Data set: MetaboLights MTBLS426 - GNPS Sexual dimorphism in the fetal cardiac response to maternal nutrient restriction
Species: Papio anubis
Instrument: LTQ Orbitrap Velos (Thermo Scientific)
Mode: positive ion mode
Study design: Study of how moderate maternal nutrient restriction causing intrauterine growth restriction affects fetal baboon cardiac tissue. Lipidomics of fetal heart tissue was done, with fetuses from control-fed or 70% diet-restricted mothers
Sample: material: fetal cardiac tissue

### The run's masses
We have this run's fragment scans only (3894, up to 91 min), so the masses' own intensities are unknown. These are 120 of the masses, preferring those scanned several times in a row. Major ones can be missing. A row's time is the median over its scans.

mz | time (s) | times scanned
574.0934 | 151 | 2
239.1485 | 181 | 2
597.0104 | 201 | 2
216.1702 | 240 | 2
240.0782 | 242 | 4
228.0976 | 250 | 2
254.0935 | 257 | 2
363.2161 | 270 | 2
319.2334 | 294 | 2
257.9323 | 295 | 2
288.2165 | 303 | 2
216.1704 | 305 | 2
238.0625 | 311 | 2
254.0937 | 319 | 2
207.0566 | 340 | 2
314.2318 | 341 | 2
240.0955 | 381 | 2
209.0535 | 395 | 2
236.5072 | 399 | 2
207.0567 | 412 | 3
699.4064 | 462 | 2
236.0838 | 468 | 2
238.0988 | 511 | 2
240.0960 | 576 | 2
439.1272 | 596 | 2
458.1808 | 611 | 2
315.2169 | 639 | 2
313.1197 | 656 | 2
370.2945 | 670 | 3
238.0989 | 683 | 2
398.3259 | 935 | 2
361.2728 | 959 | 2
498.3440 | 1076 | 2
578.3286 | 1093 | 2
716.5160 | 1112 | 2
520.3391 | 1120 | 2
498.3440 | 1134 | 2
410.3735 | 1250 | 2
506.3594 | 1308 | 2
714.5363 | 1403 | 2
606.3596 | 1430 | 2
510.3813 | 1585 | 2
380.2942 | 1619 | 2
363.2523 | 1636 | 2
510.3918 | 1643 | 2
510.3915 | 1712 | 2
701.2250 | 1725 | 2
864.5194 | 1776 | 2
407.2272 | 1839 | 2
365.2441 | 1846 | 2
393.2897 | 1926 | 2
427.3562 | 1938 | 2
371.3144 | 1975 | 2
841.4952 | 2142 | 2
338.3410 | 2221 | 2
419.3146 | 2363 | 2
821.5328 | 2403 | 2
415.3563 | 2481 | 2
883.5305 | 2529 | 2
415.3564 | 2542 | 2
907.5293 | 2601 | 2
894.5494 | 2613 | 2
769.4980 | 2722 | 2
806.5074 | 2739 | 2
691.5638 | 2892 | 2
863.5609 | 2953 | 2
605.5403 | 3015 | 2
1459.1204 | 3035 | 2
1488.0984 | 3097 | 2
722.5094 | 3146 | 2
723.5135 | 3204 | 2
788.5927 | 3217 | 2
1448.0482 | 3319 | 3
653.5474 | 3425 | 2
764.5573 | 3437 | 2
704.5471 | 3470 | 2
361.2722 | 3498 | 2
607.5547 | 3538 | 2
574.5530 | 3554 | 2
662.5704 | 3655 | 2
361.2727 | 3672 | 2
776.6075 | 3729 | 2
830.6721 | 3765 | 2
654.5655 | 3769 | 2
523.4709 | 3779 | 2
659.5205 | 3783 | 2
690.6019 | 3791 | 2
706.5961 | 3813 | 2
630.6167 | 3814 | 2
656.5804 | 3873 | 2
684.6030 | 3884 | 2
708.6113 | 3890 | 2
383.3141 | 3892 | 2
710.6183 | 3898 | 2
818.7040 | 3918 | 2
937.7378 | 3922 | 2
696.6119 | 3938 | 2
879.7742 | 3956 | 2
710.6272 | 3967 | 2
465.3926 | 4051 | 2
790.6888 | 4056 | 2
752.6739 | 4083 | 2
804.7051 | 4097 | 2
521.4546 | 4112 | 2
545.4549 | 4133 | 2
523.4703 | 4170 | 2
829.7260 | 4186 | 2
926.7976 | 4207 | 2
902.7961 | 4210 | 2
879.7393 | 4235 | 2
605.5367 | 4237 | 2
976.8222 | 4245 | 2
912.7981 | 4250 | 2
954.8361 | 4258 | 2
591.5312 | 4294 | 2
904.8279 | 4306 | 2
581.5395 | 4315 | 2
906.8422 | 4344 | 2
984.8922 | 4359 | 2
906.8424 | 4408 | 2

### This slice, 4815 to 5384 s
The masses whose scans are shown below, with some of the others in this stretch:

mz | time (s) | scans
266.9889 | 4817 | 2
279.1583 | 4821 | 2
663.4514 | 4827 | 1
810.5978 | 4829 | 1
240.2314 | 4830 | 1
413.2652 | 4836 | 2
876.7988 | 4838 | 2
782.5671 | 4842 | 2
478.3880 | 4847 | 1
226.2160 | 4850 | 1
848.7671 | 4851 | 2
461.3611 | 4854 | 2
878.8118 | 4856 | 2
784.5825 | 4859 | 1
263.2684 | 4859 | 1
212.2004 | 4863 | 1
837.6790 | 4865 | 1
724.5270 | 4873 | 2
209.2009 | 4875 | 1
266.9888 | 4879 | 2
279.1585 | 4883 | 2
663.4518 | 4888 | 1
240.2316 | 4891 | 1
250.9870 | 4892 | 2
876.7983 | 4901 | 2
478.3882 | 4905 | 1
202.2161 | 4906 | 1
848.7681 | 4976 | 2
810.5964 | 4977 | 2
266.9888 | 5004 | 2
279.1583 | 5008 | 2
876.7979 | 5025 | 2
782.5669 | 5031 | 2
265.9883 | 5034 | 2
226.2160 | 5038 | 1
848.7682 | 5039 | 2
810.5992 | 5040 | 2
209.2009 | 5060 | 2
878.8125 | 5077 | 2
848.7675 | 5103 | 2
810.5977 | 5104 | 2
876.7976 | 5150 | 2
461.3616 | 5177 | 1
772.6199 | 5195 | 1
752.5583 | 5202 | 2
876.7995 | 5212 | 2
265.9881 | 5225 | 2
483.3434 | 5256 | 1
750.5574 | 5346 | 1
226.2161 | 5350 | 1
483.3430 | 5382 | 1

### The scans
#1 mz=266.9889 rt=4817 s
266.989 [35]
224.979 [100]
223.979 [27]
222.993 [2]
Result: Reads as inorganic or metal-containing ion. (p = 0.80)

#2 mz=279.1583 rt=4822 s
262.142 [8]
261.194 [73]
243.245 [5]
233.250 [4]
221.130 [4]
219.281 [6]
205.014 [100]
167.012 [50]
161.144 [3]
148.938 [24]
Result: The ion is C16H23O4+. This scan alone may not settle the call. Some main peaks are unassigned, so the spectrum may be mixed.

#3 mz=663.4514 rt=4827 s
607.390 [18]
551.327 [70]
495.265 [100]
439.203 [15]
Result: [M+H]+ of C42H63O4P, probably Tris(2,4-di-tert-butylphenyl)phosphate, CC(C)(C)c1ccc(OP(=O)(Oc2ccc(C(C)(C)C)cc2C(C)(C)C)Oc2ccc(C(C)(C)C)cc2C(C)(C)C)c(C(C)(C)C)c1. (p = 0.80).
Structure candidates for C42H63O4P [M+H]+, most likely first:
- Tris(2,4-di-tert-butylphenyl)phosphate, CC(C)(C)c1ccc(OP(=O)(Oc2ccc(C(C)(C)C)cc2C(C)(C)C)Oc2ccc(C(C)(C)C)cc2C(C)(C)C)c(C(C)(C)C)c1, p=0.80
- tris(3,5-ditert-butylphenyl) phosphate, CC(C)(C)c1cc(OP(=O)(Oc2cc(C(C)(C)C)cc(C(C)(C)C)c2)Oc2cc(C(C)(C)C)cc(C(C)(C)C)c2)cc(C(C)(C)C)c1, p=0.04
- not listed, p=0.16
Peak formulas, by exact mass:
- 607.390: C38H56O4P+ loss of C4H8
- 551.327: C34H48O4P+
- 495.265: C30H40O4P+
- 439.203: C26H32O4P+

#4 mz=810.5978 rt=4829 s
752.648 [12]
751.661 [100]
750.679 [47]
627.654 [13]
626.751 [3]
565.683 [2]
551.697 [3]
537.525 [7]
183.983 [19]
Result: Tentative composition C46H85NO8P+. Some main peaks are unassigned, so the spectrum may be mixed.

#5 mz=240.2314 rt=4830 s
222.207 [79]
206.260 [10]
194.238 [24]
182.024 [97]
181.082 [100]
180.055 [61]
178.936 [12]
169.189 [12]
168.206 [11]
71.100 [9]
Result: Tentative composition C15H30NO+. Some main peaks are unassigned, so the spectrum may be mixed.

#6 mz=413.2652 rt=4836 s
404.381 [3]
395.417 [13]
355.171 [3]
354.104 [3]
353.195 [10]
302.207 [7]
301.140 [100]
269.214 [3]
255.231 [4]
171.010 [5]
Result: [M+Na]+ of C24H38O4; a weak lead is Diisooctyl phthalate, CC(C)CCCCCOC(=O)c1ccccc1C(=O)OCCCCCC(C)C or something close to it. (p = 0.55).
Peak formulas, by exact mass:
- 301.140: C16H22NaO4+

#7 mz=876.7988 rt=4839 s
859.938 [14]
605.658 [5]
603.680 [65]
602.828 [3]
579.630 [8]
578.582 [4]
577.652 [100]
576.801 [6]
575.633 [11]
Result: Tentative composition C55H106NO6+. (p = 0.56).
Peak formulas, by exact mass:
- 605.658: C42H85O+
- 603.680: C43H87+

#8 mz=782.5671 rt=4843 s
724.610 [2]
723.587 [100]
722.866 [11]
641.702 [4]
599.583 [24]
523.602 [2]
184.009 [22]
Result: Tentative composition C44H81NO8P+. Some main peaks are unassigned, so the spectrum may be mixed.

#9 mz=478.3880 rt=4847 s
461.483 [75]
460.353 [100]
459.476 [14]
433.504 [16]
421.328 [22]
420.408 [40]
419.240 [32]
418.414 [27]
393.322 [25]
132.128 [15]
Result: Tentative composition C29H52NO4+. Some main peaks are unassigned, so the spectrum may be mixed.

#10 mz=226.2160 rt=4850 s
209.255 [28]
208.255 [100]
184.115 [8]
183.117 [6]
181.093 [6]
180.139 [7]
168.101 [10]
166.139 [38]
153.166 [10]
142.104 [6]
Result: Tentative composition C14H28NO+. This ion alone may not settle the call. Some main peaks are unassigned, so the spectrum may be mixed.

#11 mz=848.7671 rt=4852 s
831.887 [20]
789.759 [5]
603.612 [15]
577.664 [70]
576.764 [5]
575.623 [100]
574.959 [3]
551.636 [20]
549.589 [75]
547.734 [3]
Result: Tentative composition C53H102NO6+.

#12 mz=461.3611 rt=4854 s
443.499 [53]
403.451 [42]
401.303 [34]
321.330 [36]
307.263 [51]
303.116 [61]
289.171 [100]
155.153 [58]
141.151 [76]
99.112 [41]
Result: The ion is C29H49O4+. This scan alone may not settle the call. Some main peaks are unassigned, so the spectrum may be mixed.

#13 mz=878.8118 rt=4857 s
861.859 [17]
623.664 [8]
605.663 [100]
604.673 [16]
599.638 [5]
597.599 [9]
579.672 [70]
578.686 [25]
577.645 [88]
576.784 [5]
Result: The ion is C55H108NO6+. This scan alone may not settle the call.

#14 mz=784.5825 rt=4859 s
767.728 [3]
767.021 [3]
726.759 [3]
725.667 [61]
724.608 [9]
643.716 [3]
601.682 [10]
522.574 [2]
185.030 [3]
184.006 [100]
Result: Tentative composition C44H83NO8P+. (p = 0.71)

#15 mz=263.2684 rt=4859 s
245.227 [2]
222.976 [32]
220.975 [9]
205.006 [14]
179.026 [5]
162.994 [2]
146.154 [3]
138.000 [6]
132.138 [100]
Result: Tentative composition C14H35N2O2+. (p = 0.81).
Peak formulas, by exact mass:
- 132.138: C7H18NO+

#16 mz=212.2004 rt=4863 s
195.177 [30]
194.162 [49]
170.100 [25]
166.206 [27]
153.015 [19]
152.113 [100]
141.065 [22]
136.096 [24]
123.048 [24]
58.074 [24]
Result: Tentative composition C13H26NO+. Some main peaks are unassigned, so the spectrum may be mixed.

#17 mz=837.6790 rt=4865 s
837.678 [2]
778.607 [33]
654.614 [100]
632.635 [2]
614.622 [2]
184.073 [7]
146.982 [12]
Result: Likely the lipid SM 42:1;O2 (C47H95N2O6P, [M+Na]+). (p = 0.83).
Peak formulas, by exact mass:
- 837.678: C47H95N2NaO6P+ (precursor)
- 778.607: C44H86NNaO6P+ loss of C3H9N
- 146.982: C2H5NaO4P+

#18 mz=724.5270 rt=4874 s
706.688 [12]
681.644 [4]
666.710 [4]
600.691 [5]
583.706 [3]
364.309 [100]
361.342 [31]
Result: The ion is C41H75NO7P+. This scan alone may not settle the call. (p = 0.98)

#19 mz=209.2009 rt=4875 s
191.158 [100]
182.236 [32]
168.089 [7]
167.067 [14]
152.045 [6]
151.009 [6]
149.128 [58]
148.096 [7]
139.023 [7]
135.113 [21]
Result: Unknown.

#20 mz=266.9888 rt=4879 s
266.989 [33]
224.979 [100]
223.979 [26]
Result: Reads as inorganic or metal-containing ion. (p = 0.80)

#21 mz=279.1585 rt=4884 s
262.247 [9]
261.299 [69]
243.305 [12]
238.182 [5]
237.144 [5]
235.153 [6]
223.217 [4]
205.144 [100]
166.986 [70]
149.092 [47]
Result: Tentative composition C16H23O4+. Some main peaks are unassigned, so the spectrum may be mixed.

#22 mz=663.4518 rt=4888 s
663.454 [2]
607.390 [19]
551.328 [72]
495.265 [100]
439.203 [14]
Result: [M+H]+ of C42H63O4P, probably Tris(2,4-di-tert-butylphenyl)phosphate, CC(C)(C)c1ccc(OP(=O)(Oc2ccc(C(C)(C)C)cc2C(C)(C)C)Oc2ccc(C(C)(C)C)cc2C(C)(C)C)c(C(C)(C)C)c1. (p = 0.80).
Structure candidates for C42H63O4P [M+H]+, most likely first:
- Tris(2,4-di-tert-butylphenyl)phosphate, CC(C)(C)c1ccc(OP(=O)(Oc2ccc(C(C)(C)C)cc2C(C)(C)C)Oc2ccc(C(C)(C)C)cc2C(C)(C)C)c(C(C)(C)C)c1, p=0.80
- tris(3,5-ditert-butylphenyl) phosphate, CC(C)(C)c1cc(OP(=O)(Oc2cc(C(C)(C)C)cc(C(C)(C)C)c2)Oc2cc(C(C)(C)C)cc(C(C)(C)C)c2)cc(C(C)(C)C)c1, p=0.04
- not listed, p=0.16
Peak formulas, by exact mass:
- 663.454: C42H64O4P+ (precursor)
- 607.390: C38H56O4P+ loss of C4H8
- 551.328: C34H48O4P+
- 495.265: C30H40O4P+
- 439.203: C26H32O4P+

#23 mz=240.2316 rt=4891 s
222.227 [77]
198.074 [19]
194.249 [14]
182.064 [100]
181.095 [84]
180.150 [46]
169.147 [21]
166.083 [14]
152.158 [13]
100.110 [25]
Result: Tentative composition C15H30NO+. Some main peaks are unassigned, so the spectrum may be mixed.

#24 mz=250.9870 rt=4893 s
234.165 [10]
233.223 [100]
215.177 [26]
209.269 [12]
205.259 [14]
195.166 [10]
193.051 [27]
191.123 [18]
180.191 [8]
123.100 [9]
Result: Reads as inorganic or metal-containing ion. This scan alone may not settle the call. (p = 0.78)

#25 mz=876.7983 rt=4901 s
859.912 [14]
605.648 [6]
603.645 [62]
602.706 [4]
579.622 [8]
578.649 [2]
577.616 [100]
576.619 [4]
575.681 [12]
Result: The ion is C55H106NO6+. (p = 0.98). Class: Glycerolipids. This scan alone may not settle the call.
Peak formulas, by exact mass:
- 603.645: C42H83O+

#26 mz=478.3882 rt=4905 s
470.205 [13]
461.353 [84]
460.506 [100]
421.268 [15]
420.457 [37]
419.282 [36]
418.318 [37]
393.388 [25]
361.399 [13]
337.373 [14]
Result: Tentative composition C29H52NO4+. This scan alone may not settle the call. Some main peaks are unassigned, so the spectrum may be mixed.

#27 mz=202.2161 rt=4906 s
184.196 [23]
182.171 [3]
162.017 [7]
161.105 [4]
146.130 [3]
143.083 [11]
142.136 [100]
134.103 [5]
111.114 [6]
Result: Tentative composition C12H28NO+. (p = 0.80)

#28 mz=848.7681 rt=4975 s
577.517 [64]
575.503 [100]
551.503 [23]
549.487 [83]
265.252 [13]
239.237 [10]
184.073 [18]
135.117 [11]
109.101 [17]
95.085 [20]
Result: Lipid: TG 50:2 (C53H98O6, [M+NH4]+).
Peak formulas, by exact mass:
- 577.517: C37H69O4+
- 575.503: C37H67O4+
- 551.503: C35H67O4+
- 549.487: C35H65O4+
- 265.252: C18H33O+
- 239.237: C16H31O+
- 135.117: C10H15+
- 109.101: C8H13+
- 95.085: C7H11+

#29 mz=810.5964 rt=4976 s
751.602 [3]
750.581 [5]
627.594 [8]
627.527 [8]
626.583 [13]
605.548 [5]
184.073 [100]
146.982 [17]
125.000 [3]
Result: Likely formula C46H84NO8P ([M+H]+, ion C46H85NO8P+). (p = 0.98).
Peak formulas, by exact mass:
- 750.581: C44H81NO6P+ loss of C2H4O2
- 605.548: C39H73O4+
- 184.073: C5H15NO4P+

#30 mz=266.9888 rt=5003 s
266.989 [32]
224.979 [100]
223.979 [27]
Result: Reads as inorganic or metal-containing ion. (p = 0.80)

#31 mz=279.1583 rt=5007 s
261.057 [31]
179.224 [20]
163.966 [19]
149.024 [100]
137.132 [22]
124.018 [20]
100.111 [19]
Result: Likely formula C16H22O4 ([M+H]+, ion C16H23O4+). (p = 0.95).
Peak formulas, by exact mass:
- 149.024: C8H5O3+
- 137.132: C10H17+

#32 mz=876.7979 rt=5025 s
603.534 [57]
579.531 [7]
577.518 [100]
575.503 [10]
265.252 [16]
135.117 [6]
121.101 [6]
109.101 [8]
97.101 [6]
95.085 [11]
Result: [M+NH4]+ of TG 52:2, C55H102O6 (rule-based lipid annotation). Sum composition; the individual chains are not resolved.
Peak formulas, by exact mass:
- 603.534: C39H71O4+
- 579.531: C37H71O4+
- 577.518: C37H69O4+
- 575.503: C37H67O4+
- 265.252: C18H33O+
- 135.117: C10H15+
- 121.101: C9H13+
- 109.101: C8H13+
- 97.101: C7H13+
- 95.085: C7H11+

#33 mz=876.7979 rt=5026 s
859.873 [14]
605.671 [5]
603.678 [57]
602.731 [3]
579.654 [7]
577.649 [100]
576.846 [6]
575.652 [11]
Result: Tentative composition C55H106NO6+. (p = 0.56).
Peak formulas, by exact mass:
- 603.678: C43H87+

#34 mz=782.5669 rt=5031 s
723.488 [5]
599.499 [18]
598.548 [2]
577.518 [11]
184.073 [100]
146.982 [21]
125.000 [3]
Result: The ion is C42H82NNaO8P+. (p = 0.97).
Peak formulas, by exact mass:
- 599.499: C37H68NaO4+
- 146.982: C2H5NaO4P+

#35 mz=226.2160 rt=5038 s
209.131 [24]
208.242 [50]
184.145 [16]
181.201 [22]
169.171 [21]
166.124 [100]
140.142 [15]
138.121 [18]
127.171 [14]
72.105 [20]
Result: Tentative composition C14H28NO+. This ion alone may not settle the call. Some main peaks are unassigned, so the spectrum may be mixed.

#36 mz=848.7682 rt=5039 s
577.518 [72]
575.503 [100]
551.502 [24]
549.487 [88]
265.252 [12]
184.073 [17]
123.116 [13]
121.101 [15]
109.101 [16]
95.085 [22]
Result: Lipid: TG 50:2 (C53H98O6, [M+NH4]+). Sum composition; the individual chains are not resolved.
Peak formulas, by exact mass:
- 577.518: C37H69O4+
- 575.503: C37H67O4+
- 551.502: C35H67O4+
- 549.487: C35H65O4+
- 265.252: C18H33O+
- 123.116: C9H15+
- 121.101: C9H13+
- 109.101: C8H13+
- 95.085: C7H11+

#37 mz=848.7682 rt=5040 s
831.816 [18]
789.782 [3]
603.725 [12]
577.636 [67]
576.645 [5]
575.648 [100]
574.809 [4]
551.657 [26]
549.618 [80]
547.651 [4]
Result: The ion is C53H102NO6+. This scan alone may not settle the call. (p = 0.98).
Peak formulas, by exact mass:
- 576.645: C40H82N+
- 575.648: C41H83+

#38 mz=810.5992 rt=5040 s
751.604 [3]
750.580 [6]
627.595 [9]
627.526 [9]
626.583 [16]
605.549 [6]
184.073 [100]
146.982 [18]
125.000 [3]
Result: Likely formula C46H84NO8P ([M+H]+, ion C46H85NO8P+). (p = 0.98).
Peak formulas, by exact mass:
- 750.580: C44H81NO6P+ loss of C2H4O2
- 605.549: C39H73O4+
- 184.073: C5H15NO4P+

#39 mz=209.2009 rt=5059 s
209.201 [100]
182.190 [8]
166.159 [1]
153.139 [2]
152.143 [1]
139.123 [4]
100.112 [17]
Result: Likely formula C13H24N2 ([M+H]+, ion C13H25N2+). (p = 0.82).
Peak formulas, by exact mass:
- 209.201: C13H25N2+ (precursor)
- 182.190: C12H24N+ loss of HCN
- 166.159: C11H20N+ loss of C2H5N
- 153.139: C9H17N2+ loss of C4H8
- 139.123: C8H15N2+ loss of C5H10
- 100.112: C6H14N+

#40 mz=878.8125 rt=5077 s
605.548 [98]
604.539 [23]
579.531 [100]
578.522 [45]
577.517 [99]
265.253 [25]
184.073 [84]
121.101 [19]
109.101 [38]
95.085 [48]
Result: Lipid: TG 52:1 (C55H104O6, [M+NH4]+). Only the total of carbons and double bonds is known.
Peak formulas, by exact mass:
- 605.548: C39H73O4+
- 604.539: C39H72O4+•
- 579.531: C37H71O4+
- 577.517: C37H69O4+
- 265.253: C18H33O+
- 121.101: C9H13+
- 109.101: C8H13+
- 95.085: C7H11+

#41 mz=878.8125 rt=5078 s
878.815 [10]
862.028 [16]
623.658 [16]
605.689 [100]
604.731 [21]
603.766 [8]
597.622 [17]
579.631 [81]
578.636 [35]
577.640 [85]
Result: The ion is C55H108NO6+. This scan alone may not settle the call.

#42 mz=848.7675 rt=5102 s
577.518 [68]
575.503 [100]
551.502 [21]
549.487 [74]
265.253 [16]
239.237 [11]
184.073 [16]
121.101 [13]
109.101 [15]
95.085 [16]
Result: Level 3: TG 50:2 | C53H98O6 | [M+NH4]+. Sum composition; the individual chains are not resolved.
Peak formulas, by exact mass:
- 577.518: C37H69O4+
- 575.503: C37H67O4+
- 551.502: C35H67O4+
- 549.487: C35H65O4+
- 265.253: C18H33O+
- 239.237: C16H31O+
- 121.101: C9H13+
- 109.101: C8H13+
- 95.085: C7H11+

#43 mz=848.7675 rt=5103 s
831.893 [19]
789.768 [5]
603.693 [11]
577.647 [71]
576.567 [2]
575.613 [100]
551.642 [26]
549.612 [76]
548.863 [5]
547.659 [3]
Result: Likely formula C53H98O6 ([M+NH4]+, ion C53H102NO6+).

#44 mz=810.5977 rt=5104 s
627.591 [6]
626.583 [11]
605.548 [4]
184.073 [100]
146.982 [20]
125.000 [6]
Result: Likely formula C46H84NO8P ([M+H]+, ion C46H85NO8P+). (p = 0.97).
Peak formulas, by exact mass:
- 627.591: C39H79O5+
- 184.073: C5H15NO4P+
- 125.000: C2H6O4P+

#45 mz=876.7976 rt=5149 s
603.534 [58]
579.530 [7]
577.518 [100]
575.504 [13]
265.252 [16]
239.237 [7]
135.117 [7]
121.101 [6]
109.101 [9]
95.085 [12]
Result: [M+NH4]+ of TG 52:2, C55H102O6 (rule-based lipid annotation).
Peak formulas, by exact mass:
- 603.534: C39H71O4+
- 577.518: C37H69O4+
- 575.504: C37H67O4+
- 265.252: C18H33O+
- 239.237: C16H31O+
- 135.117: C10H15+
- 121.101: C9H13+
- 109.101: C8H13+
- 95.085: C7H11+

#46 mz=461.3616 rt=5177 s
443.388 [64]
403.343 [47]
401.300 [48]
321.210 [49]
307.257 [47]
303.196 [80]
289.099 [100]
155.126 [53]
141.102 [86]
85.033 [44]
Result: Tentative composition C29H49O4+. Some main peaks are unassigned, so the spectrum may be mixed.

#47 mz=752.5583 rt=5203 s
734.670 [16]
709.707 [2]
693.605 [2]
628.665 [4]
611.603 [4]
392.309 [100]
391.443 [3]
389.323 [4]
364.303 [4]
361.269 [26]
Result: Tentative composition C43H79NO7P+. (p = 0.72)

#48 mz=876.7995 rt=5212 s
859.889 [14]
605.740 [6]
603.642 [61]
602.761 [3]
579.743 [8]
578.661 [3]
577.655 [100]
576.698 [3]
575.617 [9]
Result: The ion is C55H106NO6+. This scan alone may not settle the call.

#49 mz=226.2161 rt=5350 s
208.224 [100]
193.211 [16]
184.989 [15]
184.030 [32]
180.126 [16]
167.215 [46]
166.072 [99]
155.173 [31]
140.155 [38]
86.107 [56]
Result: Tentative composition C14H28NO+. This ion alone may not settle the call. Some main peaks are unassigned, so the spectrum may be mixed.

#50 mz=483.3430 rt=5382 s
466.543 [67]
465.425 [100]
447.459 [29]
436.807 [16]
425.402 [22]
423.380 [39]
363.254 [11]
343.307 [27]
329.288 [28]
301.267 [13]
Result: The ion is C29H48NaO4+. This ion alone may not settle the call. Some main peaks are unassigned, so the spectrum may be mixed.

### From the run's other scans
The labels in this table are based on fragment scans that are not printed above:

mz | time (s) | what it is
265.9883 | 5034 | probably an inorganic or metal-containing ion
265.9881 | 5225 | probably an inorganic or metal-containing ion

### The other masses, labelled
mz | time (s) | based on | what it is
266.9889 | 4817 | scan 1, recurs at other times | probably an inorganic or metal-containing ion (perhaps background, or a peak's tail)
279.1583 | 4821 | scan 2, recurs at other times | probably C16H23O4+ (the spectrum may be mixed) (perhaps background, or a peak's tail)
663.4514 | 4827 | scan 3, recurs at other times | likely Tris(2,4-di-tert-butylphenyl)phosphate, C42H63O4P [M+H]+, usually a lab contaminant (perhaps background, or a peak's tail)
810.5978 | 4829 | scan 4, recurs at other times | tentatively C46H85NO8P+ (the spectrum may be mixed) (perhaps background, or a peak's tail)
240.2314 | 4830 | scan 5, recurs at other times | tentatively C15H30NO+ (the spectrum may be mixed) (perhaps background, or a peak's tail)
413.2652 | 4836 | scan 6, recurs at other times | tentatively Diisooctyl phthalate or an isomer, C24H38O4 [M+Na]+, usually a lab contaminant (perhaps background, or a peak's tail)
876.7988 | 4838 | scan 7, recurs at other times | tentatively C55H106NO6+ (perhaps background, or a peak's tail)
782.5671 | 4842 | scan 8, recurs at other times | tentatively C44H81NO8P+ (the spectrum may be mixed) (perhaps background, or a peak's tail)
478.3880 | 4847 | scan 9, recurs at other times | tentatively C29H52NO4+ (the spectrum may be mixed) (perhaps background, or a peak's tail)
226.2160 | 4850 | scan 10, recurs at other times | tentatively C14H28NO+ (the spectrum may be mixed) (perhaps background, or a peak's tail)
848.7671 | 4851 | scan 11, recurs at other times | tentatively C53H102NO6+ (perhaps background, or a peak's tail)
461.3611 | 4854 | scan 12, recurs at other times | probably C29H49O4+ (the spectrum may be mixed) (perhaps background, or a peak's tail)
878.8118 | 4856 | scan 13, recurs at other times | probably C55H108NO6+ (perhaps background, or a peak's tail)
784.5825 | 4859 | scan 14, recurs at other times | tentatively C44H83NO8P+ (perhaps background, or a peak's tail)
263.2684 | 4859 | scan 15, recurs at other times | tentatively C14H35N2O2+ (perhaps background, or a peak's tail)
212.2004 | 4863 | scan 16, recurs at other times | tentatively C13H26NO+ (the spectrum may be mixed) (perhaps background, or a peak's tail)
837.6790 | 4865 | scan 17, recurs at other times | likely SM 42:1;O2, C47H95N2O6P [M+Na]+ (perhaps background, or a peak's tail)
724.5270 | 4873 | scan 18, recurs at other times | probably C41H75NO7P+ (perhaps background, or a peak's tail)
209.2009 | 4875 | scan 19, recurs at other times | unknown (perhaps background, or a peak's tail)
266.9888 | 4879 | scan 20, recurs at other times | probably an inorganic or metal-containing ion (perhaps background, or a peak's tail)
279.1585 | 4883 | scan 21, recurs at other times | tentatively C16H23O4+ (the spectrum may be mixed) (perhaps background, or a peak's tail)
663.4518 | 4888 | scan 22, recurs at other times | likely Tris(2,4-di-tert-butylphenyl)phosphate, C42H63O4P [M+H]+, usually a lab contaminant (perhaps background, or a peak's tail)
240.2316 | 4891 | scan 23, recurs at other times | tentatively C15H30NO+ (the spectrum may be mixed) (perhaps background, or a peak's tail)
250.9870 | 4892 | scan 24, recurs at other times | probably an inorganic or metal-containing ion (perhaps background, or a peak's tail)
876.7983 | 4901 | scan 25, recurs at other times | probably C55H106NO6+ (perhaps background, or a peak's tail)
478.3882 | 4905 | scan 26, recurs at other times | tentatively C29H52NO4+ (the spectrum may be mixed) (perhaps background, or a peak's tail)
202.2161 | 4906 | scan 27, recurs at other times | tentatively C12H28NO+ (perhaps background, or a peak's tail)
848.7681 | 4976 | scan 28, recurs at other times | TG 50:2, C53H98O6 [M+NH4]+ (perhaps background, or a peak's tail)
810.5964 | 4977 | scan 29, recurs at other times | probably C46H84NO8P [M+H]+ (perhaps background, or a peak's tail)
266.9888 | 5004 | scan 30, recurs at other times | probably an inorganic or metal-containing ion (perhaps background, or a peak's tail)
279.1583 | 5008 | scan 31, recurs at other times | probably C16H22O4 [M+H]+ (perhaps background, or a peak's tail)
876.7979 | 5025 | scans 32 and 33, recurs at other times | TG 52:2, C55H102O6 [M+NH4]+ (perhaps background, or a peak's tail)
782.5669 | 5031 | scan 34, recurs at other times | C42H82NNaO8P+ (perhaps background, or a peak's tail)
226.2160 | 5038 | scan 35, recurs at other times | tentatively C14H28NO+ (the spectrum may be mixed) (perhaps background, or a peak's tail)
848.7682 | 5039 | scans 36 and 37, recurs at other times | TG 50:2, C53H98O6 [M+NH4]+ (perhaps background, or a peak's tail)
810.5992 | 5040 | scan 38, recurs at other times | probably C46H84NO8P [M+H]+ (perhaps background, or a peak's tail)
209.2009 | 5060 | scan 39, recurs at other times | probably C13H24N2 [M+H]+ (perhaps background, or a peak's tail)
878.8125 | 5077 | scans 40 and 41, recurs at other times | TG 52:1, C55H104O6 [M+NH4]+ (perhaps background, or a peak's tail)
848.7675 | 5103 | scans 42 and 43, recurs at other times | TG 50:2, C53H98O6 [M+NH4]+ (perhaps background, or a peak's tail)
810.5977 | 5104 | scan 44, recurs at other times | probably C46H84NO8P [M+H]+ (perhaps background, or a peak's tail)
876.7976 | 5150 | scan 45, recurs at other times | TG 52:2, C55H102O6 [M+NH4]+ (perhaps background, or a peak's tail)
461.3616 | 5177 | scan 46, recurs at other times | tentatively C29H49O4+ (the spectrum may be mixed) (perhaps background, or a peak's tail)
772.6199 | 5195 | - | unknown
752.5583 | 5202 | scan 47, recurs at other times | tentatively C43H79NO7P+ (perhaps background, or a peak's tail)
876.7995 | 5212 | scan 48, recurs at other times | probably C55H106NO6+ (perhaps background, or a peak's tail)
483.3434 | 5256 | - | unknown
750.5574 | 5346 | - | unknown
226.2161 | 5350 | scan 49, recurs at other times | tentatively C14H28NO+ (the spectrum may be mixed) (perhaps background, or a peak's tail)
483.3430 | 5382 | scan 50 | probably C29H48NaO4+ (the spectrum may be mixed)